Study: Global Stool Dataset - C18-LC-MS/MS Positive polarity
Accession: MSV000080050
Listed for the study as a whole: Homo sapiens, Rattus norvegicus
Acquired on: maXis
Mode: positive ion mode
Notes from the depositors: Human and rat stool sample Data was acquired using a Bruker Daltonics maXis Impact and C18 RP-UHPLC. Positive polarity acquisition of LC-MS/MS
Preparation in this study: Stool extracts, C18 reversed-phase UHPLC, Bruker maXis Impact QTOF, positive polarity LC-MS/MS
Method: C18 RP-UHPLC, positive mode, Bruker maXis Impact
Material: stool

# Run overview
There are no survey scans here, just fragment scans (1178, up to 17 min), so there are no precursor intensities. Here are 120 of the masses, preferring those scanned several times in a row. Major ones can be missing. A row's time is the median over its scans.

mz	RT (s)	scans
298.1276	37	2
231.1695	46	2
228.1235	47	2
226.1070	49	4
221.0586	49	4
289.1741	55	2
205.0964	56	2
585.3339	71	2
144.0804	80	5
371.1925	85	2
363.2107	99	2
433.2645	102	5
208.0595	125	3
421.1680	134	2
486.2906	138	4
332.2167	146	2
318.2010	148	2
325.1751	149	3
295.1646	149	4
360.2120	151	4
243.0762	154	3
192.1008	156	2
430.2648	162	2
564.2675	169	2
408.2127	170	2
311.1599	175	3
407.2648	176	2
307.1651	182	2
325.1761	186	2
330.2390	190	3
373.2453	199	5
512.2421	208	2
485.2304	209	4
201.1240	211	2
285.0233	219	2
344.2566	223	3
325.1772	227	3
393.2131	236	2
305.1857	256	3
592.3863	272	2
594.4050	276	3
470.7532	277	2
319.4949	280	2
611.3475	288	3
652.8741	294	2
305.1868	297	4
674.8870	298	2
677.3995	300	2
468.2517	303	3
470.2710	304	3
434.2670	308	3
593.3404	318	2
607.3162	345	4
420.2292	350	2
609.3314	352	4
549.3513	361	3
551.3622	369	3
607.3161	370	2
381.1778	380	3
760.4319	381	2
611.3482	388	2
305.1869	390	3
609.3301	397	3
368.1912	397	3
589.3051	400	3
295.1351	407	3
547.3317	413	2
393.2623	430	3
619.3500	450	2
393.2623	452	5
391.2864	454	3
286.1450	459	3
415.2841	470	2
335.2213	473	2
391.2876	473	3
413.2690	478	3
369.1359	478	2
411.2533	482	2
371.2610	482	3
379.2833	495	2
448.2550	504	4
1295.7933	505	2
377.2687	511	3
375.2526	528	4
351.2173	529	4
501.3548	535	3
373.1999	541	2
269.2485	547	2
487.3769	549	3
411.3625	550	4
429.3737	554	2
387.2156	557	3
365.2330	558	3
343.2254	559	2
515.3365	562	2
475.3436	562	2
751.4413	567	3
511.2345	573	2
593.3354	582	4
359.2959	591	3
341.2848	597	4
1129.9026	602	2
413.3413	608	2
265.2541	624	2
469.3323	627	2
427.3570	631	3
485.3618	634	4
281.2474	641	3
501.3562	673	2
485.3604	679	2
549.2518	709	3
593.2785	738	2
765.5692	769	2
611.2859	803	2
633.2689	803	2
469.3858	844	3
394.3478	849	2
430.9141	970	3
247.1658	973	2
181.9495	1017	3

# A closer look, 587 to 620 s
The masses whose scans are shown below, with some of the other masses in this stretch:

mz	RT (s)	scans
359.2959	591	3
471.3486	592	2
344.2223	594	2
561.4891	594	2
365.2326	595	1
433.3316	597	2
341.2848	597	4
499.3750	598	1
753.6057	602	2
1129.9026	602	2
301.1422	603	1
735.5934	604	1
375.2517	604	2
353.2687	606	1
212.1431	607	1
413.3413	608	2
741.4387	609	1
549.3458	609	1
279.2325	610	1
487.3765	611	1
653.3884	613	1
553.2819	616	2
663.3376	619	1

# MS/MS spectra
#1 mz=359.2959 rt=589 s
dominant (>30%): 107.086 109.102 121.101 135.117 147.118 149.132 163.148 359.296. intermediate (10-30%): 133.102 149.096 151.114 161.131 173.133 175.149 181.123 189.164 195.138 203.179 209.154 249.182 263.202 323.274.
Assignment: Level 2: Lithocholic acid | C24H40O3 | [M+H-H2O]+ | CC(CCC(=O)O)C1CCC2C3CCC4CC(O)CCC4(C)C3CCC12C.
Peak formulas, by exact mass:
- 359.296 C24H39O2+ precursor
- 323.274 C24H35+ (loss of 2 H2O)
- 263.202 C17H27O2+ (loss of C7H12)
- 209.154 C13H21O2+
- 203.179 C15H23+
- 195.138 C12H19O2+
- 189.164 C14H21+
- 181.123 C11H17O2+
- 175.149 C13H19+
- 173.133 C13H17+
- 163.148 C12H19+
- 161.131 C12H17+
- 149.132 C11H17+
- 149.096 C10H13O+
- 147.118 C11H15+
- 135.117 C10H15+
- 133.102 C10H13+
- 121.101 C9H13+
- 109.102 C8H13+
- 107.086 C8H11+

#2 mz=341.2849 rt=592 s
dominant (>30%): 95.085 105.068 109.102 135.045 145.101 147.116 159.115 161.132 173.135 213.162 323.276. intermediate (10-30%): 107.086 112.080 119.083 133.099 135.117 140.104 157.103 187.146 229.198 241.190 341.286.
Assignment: The ion is C24H37O+. Some main peaks are unassigned, so the spectrum may be mixed.

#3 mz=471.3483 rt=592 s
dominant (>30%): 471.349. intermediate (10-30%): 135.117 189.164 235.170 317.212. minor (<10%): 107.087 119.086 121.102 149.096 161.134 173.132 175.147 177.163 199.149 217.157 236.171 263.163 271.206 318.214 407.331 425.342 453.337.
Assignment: The ion is C30H47O4+. Estimated probability 1.00.
Peak formulas, by exact mass:
- 471.349 C30H47O4+ precursor
- 453.337 C30H45O3+ (loss of H2O)
- 425.342 C29H45O2+ (loss of CH2O2)
- 407.331 C29H43O+ (loss of CH2O2 + H2O)
- 317.212 C20H29O3+
- 271.206 C19H27O+
- 263.163 C16H23O3+
- 235.170 C15H23O2+
- 217.157 C15H21O+
- 199.149 C15H19+
- 189.164 C14H21+
- 177.163 C13H21+
- 175.147 C13H19+
- 173.132 C13H17+
- 161.134 C12H17+
- 149.096 C10H13O+
- 135.117 C10H15+
- 121.102 C9H13+
- 119.086 C9H11+
- 107.087 C8H11+

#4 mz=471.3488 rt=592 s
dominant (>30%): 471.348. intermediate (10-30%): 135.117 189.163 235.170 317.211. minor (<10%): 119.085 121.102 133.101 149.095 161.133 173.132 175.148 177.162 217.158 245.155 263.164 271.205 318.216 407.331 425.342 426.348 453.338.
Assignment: Level 2: enoxolone | C30H46O4 | [M+H]+ | C1CC2(C)C(CCC3(C)C2C(=O)C=C2C4CC(C)(C(=O)O)CCC4(C)CCC23C)C(C)(C)C1O Alternative with the same formula: CC1(C(=O)O)CCC2(C)CCC3(C)C(=C2C1)CC(=O)C1C2(C)CCC(O)C(C)(C)C2CCC13C.
Peak formulas, by exact mass:
- 471.348 C30H47O4+ precursor
- 453.338 C30H45O3+ (loss of H2O)
- 425.342 C29H45O2+ (loss of CH2O2)
- 407.331 C29H43O+ (loss of CH2O2 + H2O)
- 317.211 C20H29O3+
- 271.205 C19H27O+
- 263.164 C16H23O3+
- 235.170 C15H23O2+
- 217.158 C15H21O+
- 189.163 C14H21+
- 177.162 C13H21+
- 175.148 C13H19+
- 173.132 C13H17+
- 161.133 C12H17+
- 149.095 C10H13O+
- 135.117 C10H15+
- 133.101 C10H13+
- 121.102 C9H13+
- 119.085 C9H11+

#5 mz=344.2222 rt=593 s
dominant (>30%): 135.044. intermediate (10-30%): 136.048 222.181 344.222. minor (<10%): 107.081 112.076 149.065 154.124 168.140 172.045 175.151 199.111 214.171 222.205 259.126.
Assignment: The ion is C21H30NO3+. Estimated probability 0.96.
Peak formulas, by exact mass:
- 344.222 C21H30NO3+ precursor
- 199.111 C14H15O+
- 168.140 C10H18NO+
- 154.124 C9H16NO+
- 135.044 C8H7O2+
- 112.076 C6H10NO+

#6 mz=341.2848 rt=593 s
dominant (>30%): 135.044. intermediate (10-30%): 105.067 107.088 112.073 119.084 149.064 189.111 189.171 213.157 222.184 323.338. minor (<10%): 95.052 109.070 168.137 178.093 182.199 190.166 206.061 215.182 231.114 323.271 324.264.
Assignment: The ion is C24H37O+. A better scan would help confirm this. Some main peaks are unassigned, so the spectrum may be mixed.

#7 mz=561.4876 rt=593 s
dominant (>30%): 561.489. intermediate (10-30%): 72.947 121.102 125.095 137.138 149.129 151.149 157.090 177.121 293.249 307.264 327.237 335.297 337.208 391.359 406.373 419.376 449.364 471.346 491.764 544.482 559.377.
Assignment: Tentative composition C36H65O4+. A better scan would help confirm this. Some main peaks are unassigned, so the spectrum may be mixed.

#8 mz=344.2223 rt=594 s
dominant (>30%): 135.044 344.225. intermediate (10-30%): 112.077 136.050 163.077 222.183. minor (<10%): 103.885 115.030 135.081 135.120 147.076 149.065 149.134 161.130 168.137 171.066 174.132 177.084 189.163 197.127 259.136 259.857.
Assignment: Tentative composition C21H30NO3+. Estimated probability 0.55.
Peak formulas, by exact mass:
- 344.225 C21H30NO3+ precursor
- 222.183 C14H24NO+
- 189.163 C14H21+
- 168.137 C10H18NO+
- 149.134 C11H17+
- 135.081 C9H11O+
- 135.044 C8H7O2+
- 112.077 C6H10NO+
Chance of each structure for C21H29NO3 [M+H]+:
- Piperolein B, O=C(CCCCCCC=Cc1ccc2c(c1)OCO2)N1CCCCC1, p=0.34
- other, p=0.66

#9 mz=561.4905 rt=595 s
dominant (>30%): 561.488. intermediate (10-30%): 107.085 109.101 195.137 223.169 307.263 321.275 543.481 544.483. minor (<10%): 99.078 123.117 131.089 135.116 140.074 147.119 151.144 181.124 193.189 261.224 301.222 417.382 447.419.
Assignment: Tentative composition C36H65O4+. Estimated probability 0.78.
Peak formulas, by exact mass:
- 561.488 C36H65O4+ precursor
- 543.481 C36H63O3+ (loss of H2O)
- 447.419 C30H55O2+
- 307.263 C20H35O2+
- 261.224 C18H29O+
- 223.169 C14H23O2+
- 195.137 C12H19O2+
- 181.124 C11H17O2+
- 135.116 C10H15+
- 123.117 C9H15+
- 109.101 C8H13+
- 107.085 C8H11+
Chance of each structure for C36H64O4 [M+H]+:
- CCCCCCC1C=CC(CCCCCCCC(=O)O)C(C=CCCCCCCCC(=O)O)C1CCCCCC, p=0.21
- CCCCCC=CCC1C(CCCCCC)C=CC(CCCCCCCC(=O)O)C1CCCCCCCC(=O)O, p=0.03
- other, p=0.76

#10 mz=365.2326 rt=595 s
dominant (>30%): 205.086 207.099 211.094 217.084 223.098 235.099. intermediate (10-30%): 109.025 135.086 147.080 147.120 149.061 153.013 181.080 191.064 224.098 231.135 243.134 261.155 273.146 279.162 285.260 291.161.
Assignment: Tentative composition C21H33O5+.

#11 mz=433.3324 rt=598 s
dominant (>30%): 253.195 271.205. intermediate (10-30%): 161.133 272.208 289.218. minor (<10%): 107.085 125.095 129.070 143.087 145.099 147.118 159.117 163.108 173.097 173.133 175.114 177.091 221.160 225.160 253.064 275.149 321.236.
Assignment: [M+H]+ of C27H44O4; a weak lead is Gitogenin, CC1CCC2(OC1)OC1CC3C4CCC5CC(O)C(O)CC5(C)C4CCC3(C)C1C2C or something close to it. Estimated probability 0.51.
Peak formulas, by exact mass:
- 289.218 C19H29O2+
- 271.205 C19H27O+
- 177.091 C11H13O2+
- 173.133 C13H17+
- 173.097 C12H13O+
- 161.133 C12H17+
- 159.117 C12H15+
- 147.118 C11H15+
- 143.087 C11H11+
- 129.070 C10H9+
- 125.095 C8H13O+
- 107.085 C8H11+
Chance of each structure for C27H44O4 [M+H]+:
- Gitogenin, CC1CCC2(OC1)OC1CC3C4CCC5CC(O)C(O)CC5(C)C4CCC3(C)C1C2C, p=0.39
- Rockogenin, CC1CCC2(OC1)OC1CC3C4CCC5CC(O)CCC5(C)C4CC(O)C3(C)C1C2C, p=0.07
- Chlorogenin, CC1CCC2(OC1)OC1CC3C4CC(O)C5CC(O)CCC5(C)C4CCC3(C)C1C2C, p=0.05
- 5beta-spirostan-1beta,3alpha-diol, CC1CCC2(OC1)OC1CC3C4CCC5CC(O)CC(O)C5(C)C4CCC3(C)C1C2C, p=0.04
- other, p=0.45

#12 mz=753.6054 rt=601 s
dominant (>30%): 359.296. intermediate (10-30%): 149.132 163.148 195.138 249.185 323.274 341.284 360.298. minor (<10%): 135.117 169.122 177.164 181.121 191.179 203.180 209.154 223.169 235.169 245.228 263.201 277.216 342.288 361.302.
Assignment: The ion is C48H81O6+. Estimated probability 1.00.
Peak formulas, by exact mass:
- 359.296 C24H39O2+
- 341.284 C24H37O+
- 323.274 C24H35+
- 277.216 C18H29O2+
- 263.201 C17H27O2+
- 249.185 C16H25O2+
- 245.228 C18H29+
- 235.169 C15H23O2+
- 223.169 C14H23O2+
- 209.154 C13H21O2+
- 203.180 C15H23+
- 195.138 C12H19O2+
- 191.179 C14H23+
- 181.121 C11H17O2+
- 177.164 C13H21+
- 169.122 C10H17O2+
- 163.148 C12H19+
- 149.132 C11H17+
- 135.117 C10H15+

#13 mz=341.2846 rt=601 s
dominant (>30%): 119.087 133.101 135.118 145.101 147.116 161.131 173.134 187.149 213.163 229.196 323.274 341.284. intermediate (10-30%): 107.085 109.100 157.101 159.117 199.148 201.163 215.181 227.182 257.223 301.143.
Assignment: The ion is C24H37O+. Possibly formed in the source. Estimated probability 1.00.
Peak formulas, by exact mass:
- 341.284 C24H37O+ precursor
- 323.274 C24H35+ (loss of H2O)
- 229.196 C17H25+
- 227.182 C17H23+
- 215.181 C16H23+
- 213.163 C16H21+
- 201.163 C15H21+
- 199.148 C15H19+
- 187.149 C14H19+
- 173.134 C13H17+
- 161.131 C12H17+
- 159.117 C12H15+
- 157.101 C12H13+
- 147.116 C11H15+
- 145.101 C11H13+
- 135.118 C10H15+
- 133.101 C10H13+
- 119.087 C9H11+
- 109.100 C8H13+
- 107.085 C8H11+

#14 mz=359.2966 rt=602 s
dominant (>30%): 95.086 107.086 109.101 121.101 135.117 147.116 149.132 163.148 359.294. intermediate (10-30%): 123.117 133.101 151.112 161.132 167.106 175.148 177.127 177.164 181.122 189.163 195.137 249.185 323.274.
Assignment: The ion is C24H39O2+. Estimated probability 1.00.
Peak formulas, by exact mass:
- 359.294 C24H39O2+ precursor
- 323.274 C24H35+ (loss of 2 H2O)
- 249.185 C16H25O2+
- 195.137 C12H19O2+
- 189.163 C14H21+
- 181.122 C11H17O2+
- 177.164 C13H21+
- 177.127 C12H17O+
- 175.148 C13H19+
- 167.106 C10H15O2+
- 163.148 C12H19+
- 161.132 C12H17+
- 151.112 C10H15O+
- 149.132 C11H17+
- 147.116 C11H15+
- 135.117 C10H15+
- 133.101 C10H13+
- 123.117 C9H15+
- 121.101 C9H13+
- 109.101 C8H13+
- 107.086 C8H11+
- 95.086 C7H11+

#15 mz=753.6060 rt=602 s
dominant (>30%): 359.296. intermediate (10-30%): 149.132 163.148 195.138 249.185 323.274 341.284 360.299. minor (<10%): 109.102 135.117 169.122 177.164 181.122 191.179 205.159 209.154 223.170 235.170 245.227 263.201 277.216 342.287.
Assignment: The ion is C48H81O6+. Estimated probability 1.00.
Peak formulas, by exact mass:
- 359.296 C24H39O2+
- 341.284 C24H37O+
- 323.274 C24H35+
- 277.216 C18H29O2+
- 263.201 C17H27O2+
- 249.185 C16H25O2+
- 245.227 C18H29+
- 235.170 C15H23O2+
- 223.170 C14H23O2+
- 209.154 C13H21O2+
- 205.159 C14H21O+
- 195.138 C12H19O2+
- 191.179 C14H23+
- 181.122 C11H17O2+
- 177.164 C13H21+
- 169.122 C10H17O2+
- 163.148 C12H19+
- 149.132 C11H17+
- 135.117 C10H15+
- 109.102 C8H13+

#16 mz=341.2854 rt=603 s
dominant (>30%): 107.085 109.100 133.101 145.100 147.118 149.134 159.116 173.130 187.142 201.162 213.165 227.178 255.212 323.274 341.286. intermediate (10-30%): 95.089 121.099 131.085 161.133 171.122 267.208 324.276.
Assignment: The ion is C24H37O+. Estimated probability 0.98.
Peak formulas, by exact mass:
- 341.286 C24H37O+ precursor
- 323.274 C24H35+ (loss of H2O)
- 267.208 C20H27+ (loss of C4H10O)
- 255.212 C19H27+ (loss of C5H10O)
- 227.178 C17H23+
- 213.165 C16H21+
- 201.162 C15H21+
- 161.133 C12H17+
- 159.116 C12H15+
- 147.118 C11H15+
- 145.100 C11H13+
- 133.101 C10H13+
- 131.085 C10H11+
- 109.100 C8H13+
- 107.085 C8H11+

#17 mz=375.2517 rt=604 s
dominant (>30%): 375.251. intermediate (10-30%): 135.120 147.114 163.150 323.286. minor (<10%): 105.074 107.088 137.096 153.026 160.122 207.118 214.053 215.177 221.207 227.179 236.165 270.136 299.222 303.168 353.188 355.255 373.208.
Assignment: Tentative composition C23H35O4+. A better scan would help confirm this.

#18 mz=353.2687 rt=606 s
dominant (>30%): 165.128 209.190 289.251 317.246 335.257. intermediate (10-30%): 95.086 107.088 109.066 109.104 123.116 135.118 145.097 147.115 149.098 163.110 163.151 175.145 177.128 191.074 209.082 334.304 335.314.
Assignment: The ion is C21H37O4+. Estimated probability 0.96.
Peak formulas, by exact mass:
- 335.257 C21H35O3+ (loss of H2O)
- 317.246 C21H33O2+ (loss of 2 H2O)
- 289.251 C20H33O+ (loss of CH2O2 + H2O)
- 209.190 C14H25O+
- 177.128 C12H17O+
- 165.128 C11H17O+
- 149.098 C10H13O+
- 147.115 C11H15+
- 135.118 C10H15+
- 123.116 C9H15+
- 109.066 C7H9O+
- 95.086 C7H11+

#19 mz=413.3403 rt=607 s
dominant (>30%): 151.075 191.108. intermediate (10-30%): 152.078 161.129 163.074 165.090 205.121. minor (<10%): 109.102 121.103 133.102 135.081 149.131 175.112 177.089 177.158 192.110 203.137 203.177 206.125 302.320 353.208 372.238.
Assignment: Tentative composition C28H45O2+. A better scan would help confirm this. Estimated probability 0.77.
Peak formulas, by exact mass:
- 205.121 C13H17O2+
- 191.108 C12H15O2+
- 177.089 C11H13O2+
- 175.112 C12H15O+
- 165.090 C10H13O2+
- 163.074 C10H11O2+
- 151.075 C9H11O2+
- 149.131 C11H17+
- 135.081 C9H11O+
- 133.102 C10H13+
- 109.102 C8H13+
Chance of each structure for C28H44O2 [M+H]+:
- CC(C)=CCCC(C)CCCC(C)=CCCC1(C)CCc2cc(O)c(C)c(C)c2O1, p=0.07
- CC(=CCCC1(C)CCc2c(C)c(O)cc(C)c2O1)CCC=C(C)CCCC(C)C, p=0.03
- other, p=0.90

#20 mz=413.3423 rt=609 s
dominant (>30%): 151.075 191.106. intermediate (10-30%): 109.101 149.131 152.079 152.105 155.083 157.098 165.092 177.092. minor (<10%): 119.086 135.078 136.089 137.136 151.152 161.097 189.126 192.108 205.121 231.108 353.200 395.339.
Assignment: Tentative composition C28H45O2+. A better scan would help confirm this. Estimated probability 0.78.
Peak formulas, by exact mass:
- 205.121 C13H17O2+
- 191.106 C12H15O2+
- 189.126 C13H17O+
- 177.092 C11H13O2+
- 165.092 C10H13O2+
- 161.097 C11H13O+
- 151.075 C9H11O2+
- 149.131 C11H17+
- 119.086 C9H11+
- 109.101 C8H13+
Chance of each structure for C28H44O2 [M+H]+:
- CC(C)=CCCC(C)CCCC(C)=CCCC1(C)CCc2cc(O)c(C)c(C)c2O1, p=0.07
- CC(=CCCC1(C)CCc2c(C)c(O)cc(C)c2O1)CCC=C(C)CCCC(C)C, p=0.03
- other, p=0.90

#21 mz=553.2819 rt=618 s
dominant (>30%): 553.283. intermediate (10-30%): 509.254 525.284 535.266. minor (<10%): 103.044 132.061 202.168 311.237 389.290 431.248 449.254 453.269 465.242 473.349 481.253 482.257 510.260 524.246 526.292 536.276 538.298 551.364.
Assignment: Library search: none. No confident formula. Precursor loses H2O to 535.266, CO to 525.284.

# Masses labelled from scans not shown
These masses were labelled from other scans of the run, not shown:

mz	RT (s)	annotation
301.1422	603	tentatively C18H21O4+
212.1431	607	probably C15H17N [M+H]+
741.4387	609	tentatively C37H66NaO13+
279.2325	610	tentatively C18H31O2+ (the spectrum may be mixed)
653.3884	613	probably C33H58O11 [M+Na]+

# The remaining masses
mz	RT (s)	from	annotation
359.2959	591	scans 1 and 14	putatively Lithocholic acid, C24H40O3 [M+H-H2O]+
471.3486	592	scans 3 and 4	putatively enoxolone or an isomer, C30H46O4 [M+H]+
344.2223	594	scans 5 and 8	C21H30NO3+
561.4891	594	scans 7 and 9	tentatively C36H65O4+ (the spectrum may be mixed)
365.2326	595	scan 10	tentatively C21H33O5+
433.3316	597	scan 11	tentatively Gitogenin or an isomer, C27H44O4 [M+H]+
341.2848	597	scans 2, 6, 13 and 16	probably C24H37O+ (the spectrum may be mixed)
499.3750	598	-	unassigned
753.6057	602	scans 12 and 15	C48H81O6+
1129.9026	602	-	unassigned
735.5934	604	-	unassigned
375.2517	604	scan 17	tentatively C23H35O4+
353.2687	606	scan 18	C21H37O4+
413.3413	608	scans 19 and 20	tentatively C28H45O2+
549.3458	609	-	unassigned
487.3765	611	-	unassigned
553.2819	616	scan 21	unassigned
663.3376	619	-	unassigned